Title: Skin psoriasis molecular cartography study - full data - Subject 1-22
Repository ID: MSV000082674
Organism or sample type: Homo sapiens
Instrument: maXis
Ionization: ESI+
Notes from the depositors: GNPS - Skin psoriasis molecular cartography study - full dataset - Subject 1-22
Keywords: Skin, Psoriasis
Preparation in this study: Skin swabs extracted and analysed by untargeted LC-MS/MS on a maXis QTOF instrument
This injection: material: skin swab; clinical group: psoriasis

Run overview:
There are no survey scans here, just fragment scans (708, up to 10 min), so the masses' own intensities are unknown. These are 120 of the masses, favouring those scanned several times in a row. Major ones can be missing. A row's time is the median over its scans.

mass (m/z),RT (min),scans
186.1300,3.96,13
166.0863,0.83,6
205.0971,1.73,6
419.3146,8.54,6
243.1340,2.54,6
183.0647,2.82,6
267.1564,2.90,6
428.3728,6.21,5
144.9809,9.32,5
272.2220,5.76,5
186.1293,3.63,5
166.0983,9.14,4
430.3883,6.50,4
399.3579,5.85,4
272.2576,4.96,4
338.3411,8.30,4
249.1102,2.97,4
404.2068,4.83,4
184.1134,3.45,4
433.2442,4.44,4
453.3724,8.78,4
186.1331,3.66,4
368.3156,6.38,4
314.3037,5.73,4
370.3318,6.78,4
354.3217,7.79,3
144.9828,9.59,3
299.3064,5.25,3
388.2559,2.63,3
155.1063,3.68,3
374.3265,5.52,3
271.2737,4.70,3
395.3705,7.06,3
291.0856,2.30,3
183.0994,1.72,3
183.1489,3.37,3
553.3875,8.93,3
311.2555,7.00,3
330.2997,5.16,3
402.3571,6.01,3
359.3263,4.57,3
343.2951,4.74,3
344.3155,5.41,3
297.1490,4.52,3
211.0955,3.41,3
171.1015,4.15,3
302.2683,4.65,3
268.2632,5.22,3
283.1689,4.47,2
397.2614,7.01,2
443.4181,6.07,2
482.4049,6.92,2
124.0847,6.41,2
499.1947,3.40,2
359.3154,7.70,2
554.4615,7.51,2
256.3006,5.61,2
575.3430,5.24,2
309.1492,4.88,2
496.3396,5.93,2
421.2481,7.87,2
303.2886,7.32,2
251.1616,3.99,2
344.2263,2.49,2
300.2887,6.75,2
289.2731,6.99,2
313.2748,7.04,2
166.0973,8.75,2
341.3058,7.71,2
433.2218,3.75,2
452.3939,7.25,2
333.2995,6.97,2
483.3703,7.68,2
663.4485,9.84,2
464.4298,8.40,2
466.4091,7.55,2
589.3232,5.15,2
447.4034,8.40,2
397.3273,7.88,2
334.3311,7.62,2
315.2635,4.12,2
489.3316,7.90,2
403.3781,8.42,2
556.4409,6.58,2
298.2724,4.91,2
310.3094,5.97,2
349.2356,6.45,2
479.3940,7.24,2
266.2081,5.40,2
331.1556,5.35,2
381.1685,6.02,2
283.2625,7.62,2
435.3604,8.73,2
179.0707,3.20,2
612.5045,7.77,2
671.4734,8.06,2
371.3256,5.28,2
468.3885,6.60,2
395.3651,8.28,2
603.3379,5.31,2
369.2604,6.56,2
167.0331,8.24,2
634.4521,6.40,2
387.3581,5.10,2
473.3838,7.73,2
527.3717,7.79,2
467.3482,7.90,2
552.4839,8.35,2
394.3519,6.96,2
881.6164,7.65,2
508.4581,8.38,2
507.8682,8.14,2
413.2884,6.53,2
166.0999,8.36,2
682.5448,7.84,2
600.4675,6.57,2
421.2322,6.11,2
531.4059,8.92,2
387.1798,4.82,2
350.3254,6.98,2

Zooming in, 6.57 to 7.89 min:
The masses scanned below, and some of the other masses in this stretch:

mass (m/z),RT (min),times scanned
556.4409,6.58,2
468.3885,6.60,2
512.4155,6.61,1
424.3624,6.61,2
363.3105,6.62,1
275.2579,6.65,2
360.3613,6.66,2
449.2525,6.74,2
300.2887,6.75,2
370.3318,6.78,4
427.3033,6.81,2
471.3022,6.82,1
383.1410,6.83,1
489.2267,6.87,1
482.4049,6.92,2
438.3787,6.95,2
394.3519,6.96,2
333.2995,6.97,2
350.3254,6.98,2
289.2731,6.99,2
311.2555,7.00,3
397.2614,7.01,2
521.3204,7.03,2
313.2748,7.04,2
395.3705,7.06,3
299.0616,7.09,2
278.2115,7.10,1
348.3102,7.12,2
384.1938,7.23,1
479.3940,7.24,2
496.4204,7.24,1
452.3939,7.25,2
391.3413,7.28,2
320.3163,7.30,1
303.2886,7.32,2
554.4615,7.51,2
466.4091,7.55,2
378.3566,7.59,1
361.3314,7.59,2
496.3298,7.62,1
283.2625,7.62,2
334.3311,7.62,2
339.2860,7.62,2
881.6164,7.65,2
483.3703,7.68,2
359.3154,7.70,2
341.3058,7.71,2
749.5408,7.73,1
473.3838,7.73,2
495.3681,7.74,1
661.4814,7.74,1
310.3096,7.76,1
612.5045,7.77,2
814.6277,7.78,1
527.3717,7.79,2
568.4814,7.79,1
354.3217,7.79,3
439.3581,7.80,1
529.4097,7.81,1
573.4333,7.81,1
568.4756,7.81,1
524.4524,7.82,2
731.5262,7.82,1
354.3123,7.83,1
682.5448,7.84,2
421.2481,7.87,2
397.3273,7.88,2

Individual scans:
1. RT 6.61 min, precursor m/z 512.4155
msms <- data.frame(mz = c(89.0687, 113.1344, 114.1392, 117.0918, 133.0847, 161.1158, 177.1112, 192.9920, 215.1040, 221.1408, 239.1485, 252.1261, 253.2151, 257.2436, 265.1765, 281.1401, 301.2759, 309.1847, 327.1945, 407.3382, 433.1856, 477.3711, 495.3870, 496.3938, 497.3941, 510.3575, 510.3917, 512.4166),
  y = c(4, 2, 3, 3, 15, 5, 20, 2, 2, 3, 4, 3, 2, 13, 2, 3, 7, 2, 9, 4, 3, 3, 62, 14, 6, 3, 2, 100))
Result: Likely formula C26H54O8 ([M+NH4]+, ion C26H58NO8+). (p = 0.94). Class: Organooxygen compounds.
Structure candidates for C26H54O8 [M+NH4]+, most likely first: Dodecylheptaglycol, CCCCCCCCCCCCOCCOCCOCCOCCOCCOCCOCCO: 0.42; other: 0.58
Annotated peaks: m/z 512.4166 C26H58NO8+ precursor; m/z 495.3870 C26H55O8+; m/z 407.3382 C22H47O6+; m/z 239.1485 C10H23O6+; m/z 177.1112 C8H17O4+; m/z 161.1158 C8H17O3+; m/z 133.0847 C6H13O3+; m/z 117.0918 C6H13O2+

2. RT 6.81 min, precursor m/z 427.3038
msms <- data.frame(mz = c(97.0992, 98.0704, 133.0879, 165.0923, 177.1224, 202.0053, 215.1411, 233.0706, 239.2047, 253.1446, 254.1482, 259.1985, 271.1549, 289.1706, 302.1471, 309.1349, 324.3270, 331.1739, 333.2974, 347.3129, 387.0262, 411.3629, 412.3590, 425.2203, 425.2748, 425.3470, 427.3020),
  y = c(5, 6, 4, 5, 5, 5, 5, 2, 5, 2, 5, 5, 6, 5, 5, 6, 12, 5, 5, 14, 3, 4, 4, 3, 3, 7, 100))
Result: Tentative composition C22H44NaO6+. Another ion of the same compound would help confirm this.

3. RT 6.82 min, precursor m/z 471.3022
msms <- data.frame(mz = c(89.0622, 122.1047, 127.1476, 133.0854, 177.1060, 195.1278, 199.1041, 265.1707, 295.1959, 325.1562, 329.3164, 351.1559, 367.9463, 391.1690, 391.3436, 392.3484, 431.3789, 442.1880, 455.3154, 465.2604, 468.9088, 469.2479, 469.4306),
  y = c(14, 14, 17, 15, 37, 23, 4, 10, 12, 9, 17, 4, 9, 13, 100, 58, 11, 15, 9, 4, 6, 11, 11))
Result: Tentative composition C22H47O8S+. A better scan would help confirm this. Much of the strong signal is not assigned to this ion.

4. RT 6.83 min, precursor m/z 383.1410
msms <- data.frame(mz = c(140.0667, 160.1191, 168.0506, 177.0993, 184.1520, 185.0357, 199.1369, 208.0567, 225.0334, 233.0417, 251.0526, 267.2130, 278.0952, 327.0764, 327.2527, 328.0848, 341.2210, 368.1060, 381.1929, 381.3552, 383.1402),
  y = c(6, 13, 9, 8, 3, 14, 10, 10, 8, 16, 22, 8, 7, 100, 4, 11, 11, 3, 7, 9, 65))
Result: Likely formula C22H23O4P ([M+H]+, ion C22H24O4P+). A better scan would help confirm this. (p = 0.71).
Structure candidates for C22H23O4P [M+H]+, most likely first: (4-tert-butylphenyl) diphenyl phosphate, CC(C)(C)c1ccc(OP(=O)(Oc2ccccc2)Oc2ccccc2)cc1: 0.31; (2-tert-butylphenyl) diphenyl phosphate, CC(C)(C)c1ccccc1OP(=O)(Oc1ccccc1)Oc1ccccc1: 0.07; (3-tert-butylphenyl) diphenyl phosphate, CC(C)(C)c1cccc(OP(=O)(Oc2ccccc2)Oc2ccccc2)c1: 0.03; other: 0.59
Annotated peaks: m/z 383.1402 C22H24O4P+ precursor; m/z 328.0848 C18H17O4P+•; m/z 327.0764 C18H16O4P+; m/z 185.0357 C8H10O3P+

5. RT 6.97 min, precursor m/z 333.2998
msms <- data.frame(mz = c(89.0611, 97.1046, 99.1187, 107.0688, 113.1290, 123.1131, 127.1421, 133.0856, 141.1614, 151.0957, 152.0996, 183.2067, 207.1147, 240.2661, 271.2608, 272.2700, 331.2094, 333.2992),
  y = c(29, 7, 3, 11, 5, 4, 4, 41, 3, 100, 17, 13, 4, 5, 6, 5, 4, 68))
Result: Likely formula C19H40O4 ([M+H]+, ion C19H41O4+). (p = 0.97). Class: Organooxygen compounds.
Structure candidates for C19H40O4 [M+H]+, most likely first: 2-[2-(2-tridecoxyethoxy)ethoxy]ethanol, CCCCCCCCCCCCCOCCOCCOCCO: 0.51; 2-[2-[2-(11-methyldodecoxy)ethoxy]ethoxy]ethanol, CC(C)CCCCCCCCCCOCCOCCOCCO: 0.05; other: 0.44
Annotated peaks: m/z 333.2992 C19H41O4+ precursor; m/z 271.2608 C17H35O2+; m/z 151.0957 C6H15O4+

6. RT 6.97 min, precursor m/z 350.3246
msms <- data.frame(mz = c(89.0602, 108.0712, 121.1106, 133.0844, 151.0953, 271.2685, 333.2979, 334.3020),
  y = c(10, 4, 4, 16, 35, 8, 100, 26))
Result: Comes out with scan 5, and the two masses fit one molecule, C19H40O4, as [M+H]+ there and [M+NH4]+ here. [M+NH4]+ of C19H40O4; a weak lead is 2-[2-(2-tridecoxyethoxy)ethoxy]ethanol, CCCCCCCCCCCCCOCCOCCOCCO or something close to it. A better scan would help confirm this. (p = 0.65).
Annotated peaks: m/z 333.2979 C19H41O4+; m/z 151.0953 C6H15O4+

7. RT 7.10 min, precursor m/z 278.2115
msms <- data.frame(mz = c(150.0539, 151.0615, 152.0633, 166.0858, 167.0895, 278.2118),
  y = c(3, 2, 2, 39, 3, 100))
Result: 2-Ethylhexyl 4-(dimethylamino)benzoate, CCCCC(CC)COC(=O)c1ccc(N(C)C)cc1; C17H27NO2, [M+H]+. No standard was run. (p = 0.96). Class: Benzene and substituted derivatives.
Structure candidates for C17H27NO2 [M+H]+, most likely first: 2-Ethylhexyl 4-(dimethylamino)benzoate, CCCCC(CC)COC(=O)c1ccc(N(C)C)cc1: 0.96; other: 0.04
Annotated peaks: m/z 278.2118 C17H28NO2+ precursor; m/z 166.0858 C9H12NO2+ (piece *OC(=O)c1ccc(N(C)C)cc1); m/z 150.0539 C8H8NO2+

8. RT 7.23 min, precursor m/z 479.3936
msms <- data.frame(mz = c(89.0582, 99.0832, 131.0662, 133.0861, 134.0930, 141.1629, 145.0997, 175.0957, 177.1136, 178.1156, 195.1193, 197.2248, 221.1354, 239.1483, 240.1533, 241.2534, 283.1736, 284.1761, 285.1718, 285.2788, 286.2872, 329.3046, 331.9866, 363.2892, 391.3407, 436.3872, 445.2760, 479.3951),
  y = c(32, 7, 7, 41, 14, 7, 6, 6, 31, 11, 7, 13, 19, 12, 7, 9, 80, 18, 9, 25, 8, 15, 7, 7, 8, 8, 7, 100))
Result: Likely formula C26H54O7 ([M+H]+, ion C26H55O7+). (p = 0.91). Class: Organooxygen compounds.
Structure candidates for C26H54O7 [M+H]+, most likely first: 3,6,9,12,15,18-Hexaoxadotriacontan-1-ol, CCCCCCCCCCCCCCOCCOCCOCCOCCOCCOCCO: 0.47; other: 0.53
Annotated peaks: m/z 479.3951 C26H55O7+ precursor; m/z 391.3407 C22H47O5+; m/z 363.2892 C23H39O3+; m/z 329.3046 C20H41O3+; m/z 285.2788 C18H37O2+; m/z 283.1736 C12H27O7+; m/z 241.2534 C16H33O+; m/z 239.1483 C10H23O6+; m/z 197.2248 C14H29+; m/z 175.0957 C8H15O4+; m/z 141.1629 C10H21+

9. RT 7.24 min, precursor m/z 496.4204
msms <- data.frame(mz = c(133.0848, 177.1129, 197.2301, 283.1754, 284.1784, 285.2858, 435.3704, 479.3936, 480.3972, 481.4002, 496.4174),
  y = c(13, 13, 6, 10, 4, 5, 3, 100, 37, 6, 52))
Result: Elutes with scan 8, and together they fit one molecule, C26H54O7, as [M+H]+ there and [M+NH4]+ here. [M+NH4]+ of C26H54O7; a weak lead is 3,6,9,12,15,18-Hexaoxadotriacontan-1-ol, CCCCCCCCCCCCCCOCCOCCOCCOCCOCCOCCO or something close to it. (p = 0.66). Class: Organooxygen compounds.
Annotated peaks: m/z 496.4174 C26H58NO7+ precursor; m/z 479.3936 C26H55O7+; m/z 283.1754 C12H27O7+

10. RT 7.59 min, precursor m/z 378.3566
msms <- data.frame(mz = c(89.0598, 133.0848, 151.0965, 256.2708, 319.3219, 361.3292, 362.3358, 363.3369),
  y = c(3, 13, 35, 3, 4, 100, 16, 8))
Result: [M+NH4]+ of C21H44O4; a weak lead is 2-[2-(2-pentadecoxyethoxy)ethoxy]ethanol, CCCCCCCCCCCCCCCOCCOCCOCCO or something close to it. (p = 0.61). Class: Organooxygen compounds.
Annotated peaks: m/z 361.3292 C21H45O4+; m/z 151.0965 C6H15O4+

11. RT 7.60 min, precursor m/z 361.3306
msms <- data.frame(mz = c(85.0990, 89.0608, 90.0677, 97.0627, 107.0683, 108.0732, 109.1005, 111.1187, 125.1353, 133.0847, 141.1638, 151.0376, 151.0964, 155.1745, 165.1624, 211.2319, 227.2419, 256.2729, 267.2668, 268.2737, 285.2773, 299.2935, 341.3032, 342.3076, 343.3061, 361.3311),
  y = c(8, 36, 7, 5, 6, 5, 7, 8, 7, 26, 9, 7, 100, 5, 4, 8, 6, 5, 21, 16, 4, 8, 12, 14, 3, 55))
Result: Appears at about the same time as scan 10, and together they fit one molecule, C21H44O4, as [M+NH4]+ there and [M+H]+ here. So this ion is probably C21H45O4+.
Annotated peaks: m/z 361.3311 C21H45O4+ precursor; m/z 299.2935 C19H39O2+; m/z 267.2668 C18H35O+; m/z 165.1624 C12H21+; m/z 151.0964 C6H15O4+; m/z 141.1638 C10H21+; m/z 109.1005 C8H13+

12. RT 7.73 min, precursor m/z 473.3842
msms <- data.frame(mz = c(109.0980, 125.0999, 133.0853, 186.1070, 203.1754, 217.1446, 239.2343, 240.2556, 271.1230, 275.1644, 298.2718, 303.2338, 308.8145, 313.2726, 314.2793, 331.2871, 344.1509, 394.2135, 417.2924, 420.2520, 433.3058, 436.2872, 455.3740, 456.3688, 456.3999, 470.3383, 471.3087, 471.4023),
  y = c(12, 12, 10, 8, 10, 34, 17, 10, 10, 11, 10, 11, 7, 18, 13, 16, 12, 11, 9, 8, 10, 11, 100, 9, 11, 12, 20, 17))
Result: Composition C27H53O6+; not identified further. A better scan would help confirm this.

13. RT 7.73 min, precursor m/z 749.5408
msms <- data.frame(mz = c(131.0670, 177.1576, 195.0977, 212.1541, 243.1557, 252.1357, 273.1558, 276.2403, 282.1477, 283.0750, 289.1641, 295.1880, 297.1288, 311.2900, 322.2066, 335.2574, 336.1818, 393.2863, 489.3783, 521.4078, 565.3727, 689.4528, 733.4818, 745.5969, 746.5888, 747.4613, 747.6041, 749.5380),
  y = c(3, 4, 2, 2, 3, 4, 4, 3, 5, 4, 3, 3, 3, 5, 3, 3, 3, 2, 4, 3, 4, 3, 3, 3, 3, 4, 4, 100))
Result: Tentative composition C38H78NaO12+. Another ion of the same compound would help confirm this.

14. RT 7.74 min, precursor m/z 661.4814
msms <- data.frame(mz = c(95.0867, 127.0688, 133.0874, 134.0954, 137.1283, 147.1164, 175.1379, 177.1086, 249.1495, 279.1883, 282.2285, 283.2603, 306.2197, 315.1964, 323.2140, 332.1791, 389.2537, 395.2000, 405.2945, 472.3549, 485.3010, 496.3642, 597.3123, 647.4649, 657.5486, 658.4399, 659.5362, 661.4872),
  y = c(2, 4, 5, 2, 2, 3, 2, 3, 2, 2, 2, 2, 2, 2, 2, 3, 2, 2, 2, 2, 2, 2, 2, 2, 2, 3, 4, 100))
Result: Tentative composition C34H70NaO10+. Another ion of the same compound would help confirm this.

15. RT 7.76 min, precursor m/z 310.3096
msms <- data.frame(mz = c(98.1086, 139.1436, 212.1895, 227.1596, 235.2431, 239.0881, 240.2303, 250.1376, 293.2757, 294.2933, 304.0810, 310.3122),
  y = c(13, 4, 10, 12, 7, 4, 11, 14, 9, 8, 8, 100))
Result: Tentative composition C20H40NO+.

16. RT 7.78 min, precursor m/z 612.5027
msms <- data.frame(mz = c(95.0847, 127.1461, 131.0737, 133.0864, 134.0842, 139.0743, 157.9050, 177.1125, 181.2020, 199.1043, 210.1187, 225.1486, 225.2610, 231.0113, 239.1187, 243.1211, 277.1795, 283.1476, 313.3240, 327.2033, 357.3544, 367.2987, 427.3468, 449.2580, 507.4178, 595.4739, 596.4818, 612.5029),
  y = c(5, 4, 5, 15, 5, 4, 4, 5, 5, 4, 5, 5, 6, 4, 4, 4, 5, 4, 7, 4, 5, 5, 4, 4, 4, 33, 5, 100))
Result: Tentative composition C32H70NO9+. A better scan would help confirm this.

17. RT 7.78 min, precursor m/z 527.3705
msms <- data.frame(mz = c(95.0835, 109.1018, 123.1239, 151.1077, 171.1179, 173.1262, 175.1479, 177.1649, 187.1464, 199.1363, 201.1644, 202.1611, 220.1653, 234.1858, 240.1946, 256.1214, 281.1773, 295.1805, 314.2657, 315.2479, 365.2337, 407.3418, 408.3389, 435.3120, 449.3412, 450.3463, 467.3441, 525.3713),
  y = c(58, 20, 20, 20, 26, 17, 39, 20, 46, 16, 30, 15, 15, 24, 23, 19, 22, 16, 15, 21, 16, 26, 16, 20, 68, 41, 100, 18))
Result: Tentative composition C33H51O5+. A better scan would help confirm this. Much of the strong signal is not assigned to this ion.

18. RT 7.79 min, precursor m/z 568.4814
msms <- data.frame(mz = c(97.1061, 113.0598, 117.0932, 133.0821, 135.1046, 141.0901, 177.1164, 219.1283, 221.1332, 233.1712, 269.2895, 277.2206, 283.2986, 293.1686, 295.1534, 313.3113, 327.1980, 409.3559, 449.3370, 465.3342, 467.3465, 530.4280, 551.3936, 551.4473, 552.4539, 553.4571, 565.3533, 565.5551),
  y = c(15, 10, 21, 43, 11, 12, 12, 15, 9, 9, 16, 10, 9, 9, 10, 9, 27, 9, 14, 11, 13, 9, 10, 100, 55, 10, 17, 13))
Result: Composition C30H66NO8+; not identified further. A better scan would help confirm this.

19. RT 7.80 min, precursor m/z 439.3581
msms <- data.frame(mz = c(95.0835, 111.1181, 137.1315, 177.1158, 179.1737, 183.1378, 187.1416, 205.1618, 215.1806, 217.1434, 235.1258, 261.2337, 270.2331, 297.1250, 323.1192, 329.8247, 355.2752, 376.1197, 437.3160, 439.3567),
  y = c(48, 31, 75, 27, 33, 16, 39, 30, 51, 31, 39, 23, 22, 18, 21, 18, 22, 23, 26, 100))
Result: Tentative composition C30H47O2+. Much of the strong signal is not assigned to this ion.

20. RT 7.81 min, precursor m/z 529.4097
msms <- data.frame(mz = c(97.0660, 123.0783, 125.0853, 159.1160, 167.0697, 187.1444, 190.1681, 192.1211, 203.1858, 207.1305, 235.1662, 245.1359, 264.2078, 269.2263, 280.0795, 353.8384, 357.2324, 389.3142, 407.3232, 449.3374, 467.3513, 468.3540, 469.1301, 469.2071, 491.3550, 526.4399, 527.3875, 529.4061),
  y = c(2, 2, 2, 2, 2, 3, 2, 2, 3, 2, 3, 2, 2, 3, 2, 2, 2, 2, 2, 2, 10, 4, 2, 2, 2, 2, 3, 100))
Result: Tentative composition C28H58NaO7+. Another ion of the same compound would help confirm this.

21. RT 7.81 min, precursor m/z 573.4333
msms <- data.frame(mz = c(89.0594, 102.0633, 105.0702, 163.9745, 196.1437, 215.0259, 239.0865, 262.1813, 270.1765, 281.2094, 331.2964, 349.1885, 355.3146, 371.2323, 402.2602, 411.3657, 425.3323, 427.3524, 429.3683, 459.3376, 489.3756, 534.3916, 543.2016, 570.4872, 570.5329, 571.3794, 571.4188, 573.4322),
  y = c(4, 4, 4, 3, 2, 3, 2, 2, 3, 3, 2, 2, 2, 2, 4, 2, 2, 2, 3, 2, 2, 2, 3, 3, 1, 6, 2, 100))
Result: Composition C30H62NaO8+; not identified further. Another ion of the same compound would help confirm this.

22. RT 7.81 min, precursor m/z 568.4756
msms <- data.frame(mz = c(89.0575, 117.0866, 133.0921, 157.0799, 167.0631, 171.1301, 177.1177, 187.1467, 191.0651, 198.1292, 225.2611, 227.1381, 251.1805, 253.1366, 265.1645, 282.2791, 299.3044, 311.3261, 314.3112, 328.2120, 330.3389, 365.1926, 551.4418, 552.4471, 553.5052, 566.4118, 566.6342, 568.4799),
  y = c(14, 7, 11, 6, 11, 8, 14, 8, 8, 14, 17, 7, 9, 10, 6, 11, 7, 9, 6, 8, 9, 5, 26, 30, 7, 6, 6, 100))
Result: Composition C30H66NO8+; not identified further. A better scan would help confirm this.

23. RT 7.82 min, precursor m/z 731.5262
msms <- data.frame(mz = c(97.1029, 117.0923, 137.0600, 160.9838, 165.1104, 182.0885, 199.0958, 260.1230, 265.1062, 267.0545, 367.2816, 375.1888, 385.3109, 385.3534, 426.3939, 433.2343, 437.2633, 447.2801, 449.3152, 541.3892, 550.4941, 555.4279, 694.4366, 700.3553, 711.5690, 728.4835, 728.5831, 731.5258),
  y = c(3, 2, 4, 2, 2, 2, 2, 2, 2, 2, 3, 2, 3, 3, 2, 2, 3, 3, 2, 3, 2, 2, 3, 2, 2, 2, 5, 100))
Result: Tentative composition C38H76NaO11+. Another ion of the same compound would help confirm this.

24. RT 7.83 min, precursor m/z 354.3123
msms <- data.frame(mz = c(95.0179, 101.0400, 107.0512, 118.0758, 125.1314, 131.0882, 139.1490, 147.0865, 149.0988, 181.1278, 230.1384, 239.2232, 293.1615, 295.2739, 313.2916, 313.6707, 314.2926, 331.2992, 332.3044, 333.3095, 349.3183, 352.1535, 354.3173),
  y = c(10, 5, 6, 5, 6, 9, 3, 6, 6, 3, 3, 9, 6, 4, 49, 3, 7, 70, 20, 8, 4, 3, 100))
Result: Low-mass fragments fit 139.1490 C10H19+, 125.1314 C9H17+. No confident formula. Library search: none.

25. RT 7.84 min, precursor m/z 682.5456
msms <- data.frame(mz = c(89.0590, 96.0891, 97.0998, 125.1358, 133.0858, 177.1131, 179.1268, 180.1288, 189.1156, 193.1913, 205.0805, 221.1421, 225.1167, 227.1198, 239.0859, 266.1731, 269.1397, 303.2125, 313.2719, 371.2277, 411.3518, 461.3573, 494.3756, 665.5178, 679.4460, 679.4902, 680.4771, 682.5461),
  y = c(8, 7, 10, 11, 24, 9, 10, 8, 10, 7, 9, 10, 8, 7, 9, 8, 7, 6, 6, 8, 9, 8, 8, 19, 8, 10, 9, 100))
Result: Tentative composition C36H76NO10+. Another ion of the same compound would help confirm this.

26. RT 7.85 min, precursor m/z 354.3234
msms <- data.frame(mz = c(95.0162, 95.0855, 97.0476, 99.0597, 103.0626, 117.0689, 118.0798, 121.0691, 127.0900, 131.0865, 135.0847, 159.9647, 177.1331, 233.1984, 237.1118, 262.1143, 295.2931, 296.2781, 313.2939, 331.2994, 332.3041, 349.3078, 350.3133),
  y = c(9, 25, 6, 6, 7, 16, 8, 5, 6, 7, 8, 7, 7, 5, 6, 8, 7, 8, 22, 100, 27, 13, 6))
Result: Low-mass fragments fit 131.0865 C10H11+, 95.0855 C7H11+. No confident formula. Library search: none.

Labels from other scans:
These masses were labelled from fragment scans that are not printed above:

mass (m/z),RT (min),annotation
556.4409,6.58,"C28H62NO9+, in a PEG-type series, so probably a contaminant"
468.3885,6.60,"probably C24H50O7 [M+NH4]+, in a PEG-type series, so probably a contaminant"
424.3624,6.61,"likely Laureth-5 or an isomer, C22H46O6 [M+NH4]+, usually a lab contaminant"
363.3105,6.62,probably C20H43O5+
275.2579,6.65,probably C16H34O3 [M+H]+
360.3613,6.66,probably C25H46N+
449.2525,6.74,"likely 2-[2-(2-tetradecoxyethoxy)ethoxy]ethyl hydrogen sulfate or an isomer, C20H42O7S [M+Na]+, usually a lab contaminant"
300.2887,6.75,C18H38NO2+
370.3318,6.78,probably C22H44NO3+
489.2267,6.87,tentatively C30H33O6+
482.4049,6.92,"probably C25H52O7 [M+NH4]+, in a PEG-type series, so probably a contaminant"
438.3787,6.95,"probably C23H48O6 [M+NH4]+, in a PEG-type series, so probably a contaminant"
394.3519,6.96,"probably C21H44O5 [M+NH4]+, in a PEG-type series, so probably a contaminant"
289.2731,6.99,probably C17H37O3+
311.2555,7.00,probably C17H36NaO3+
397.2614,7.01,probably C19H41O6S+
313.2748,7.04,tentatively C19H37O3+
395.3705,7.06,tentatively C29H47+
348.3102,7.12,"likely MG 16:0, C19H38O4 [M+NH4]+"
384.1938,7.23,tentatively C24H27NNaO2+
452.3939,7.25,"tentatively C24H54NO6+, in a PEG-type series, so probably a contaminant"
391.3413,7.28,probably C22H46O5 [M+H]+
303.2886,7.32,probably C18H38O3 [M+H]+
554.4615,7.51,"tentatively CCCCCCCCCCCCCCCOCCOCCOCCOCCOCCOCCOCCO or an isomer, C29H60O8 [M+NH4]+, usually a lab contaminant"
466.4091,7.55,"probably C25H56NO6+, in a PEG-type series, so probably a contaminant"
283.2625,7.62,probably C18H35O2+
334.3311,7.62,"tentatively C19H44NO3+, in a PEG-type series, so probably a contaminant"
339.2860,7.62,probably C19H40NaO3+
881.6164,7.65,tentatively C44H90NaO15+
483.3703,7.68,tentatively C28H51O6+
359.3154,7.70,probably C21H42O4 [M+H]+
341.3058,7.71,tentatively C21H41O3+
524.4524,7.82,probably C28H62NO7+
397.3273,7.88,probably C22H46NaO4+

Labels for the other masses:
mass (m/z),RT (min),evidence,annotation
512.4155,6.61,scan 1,"probably C26H54O8 [M+NH4]+, in a PEG-type series, so probably a contaminant"
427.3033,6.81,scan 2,tentatively C22H44NaO6+
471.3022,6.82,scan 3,tentatively C22H47O8S+ (the spectrum may be mixed)
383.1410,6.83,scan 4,probably C22H23O4P [M+H]+
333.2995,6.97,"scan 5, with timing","probably [M+H]+ of the molecule that gives 350.3254 (tentatively 2-[2-(2-tridecoxyethoxy)ethoxy]ethanol or an isomer), usually a lab contaminant"
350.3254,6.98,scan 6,"tentatively 2-[2-(2-tridecoxyethoxy)ethoxy]ethanol or an isomer, C19H40O4 [M+NH4]+, usually a lab contaminant"
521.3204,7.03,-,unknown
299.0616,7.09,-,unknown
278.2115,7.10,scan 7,"2-Ethylhexyl 4-(dimethylamino)benzoate, C17H27NO2 [M+H]+"
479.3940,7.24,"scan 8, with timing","probably [M+H]+ of the molecule that gives 496.4204 (tentatively 3,6,9,12,15,18-Hexaoxadotriacontan-1-ol or an isomer), usually a lab contaminant"
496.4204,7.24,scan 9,"tentatively 3,6,9,12,15,18-Hexaoxadotriacontan-1-ol or an isomer, C26H54O7 [M+NH4]+, usually a lab contaminant"
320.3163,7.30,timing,probably [M+NH4]+ of the molecule that gives 303.2886 (C18H38O3)
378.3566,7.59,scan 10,"tentatively 2-[2-(2-pentadecoxyethoxy)ethoxy]ethanol or an isomer, C21H44O4 [M+NH4]+, usually a lab contaminant"
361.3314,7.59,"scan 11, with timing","probably [M+H]+ of the molecule that gives 378.3566 (tentatively 2-[2-(2-pentadecoxyethoxy)ethoxy]ethanol or an isomer), usually a lab contaminant"
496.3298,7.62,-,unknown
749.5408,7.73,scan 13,tentatively C38H78NaO12+
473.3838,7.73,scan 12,probably C27H53O6+
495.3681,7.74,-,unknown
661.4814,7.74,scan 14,tentatively C34H70NaO10+
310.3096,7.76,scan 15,tentatively C20H40NO+
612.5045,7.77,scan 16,tentatively C32H70NO9+
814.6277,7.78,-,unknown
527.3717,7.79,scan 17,tentatively C33H51O5+ (the spectrum may be mixed)
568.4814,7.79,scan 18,probably C30H66NO8+
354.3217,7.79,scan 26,unknown
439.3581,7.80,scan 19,tentatively C30H47O2+ (the spectrum may be mixed)
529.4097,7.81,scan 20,tentatively C28H58NaO7+
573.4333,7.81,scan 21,probably C30H62NaO8+
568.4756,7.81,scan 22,probably C30H66NO8+
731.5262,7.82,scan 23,tentatively C38H76NaO11+
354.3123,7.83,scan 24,unknown
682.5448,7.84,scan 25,tentatively C36H76NO10+
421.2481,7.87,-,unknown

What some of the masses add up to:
- At 6.98 min, 2 masses probably come from one molecule, tentatively 2-[2-(2-tridecoxyethoxy)ethoxy]ethanol or an isomer (C19H40O4), usually a lab contaminant: 350.3254 [M+NH4]+ and 333.2995 [M+H]+.
- At 7.24 min, 2 masses probably come from one molecule, tentatively 3,6,9,12,15,18-Hexaoxadotriacontan-1-ol or an isomer (C26H54O7), usually a lab contaminant: 496.4204 [M+NH4]+ and 479.3940 [M+H]+.
- At 7.32 min, 2 masses probably come from one molecule, C18H38O3: 303.2886 [M+H]+ and 320.3163 [M+NH4]+.
- At 7.59 min, 2 masses probably come from one molecule, tentatively 2-[2-(2-pentadecoxyethoxy)ethoxy]ethanol or an isomer (C21H44O4), usually a lab contaminant: 378.3566 [M+NH4]+ and 361.3314 [M+H]+.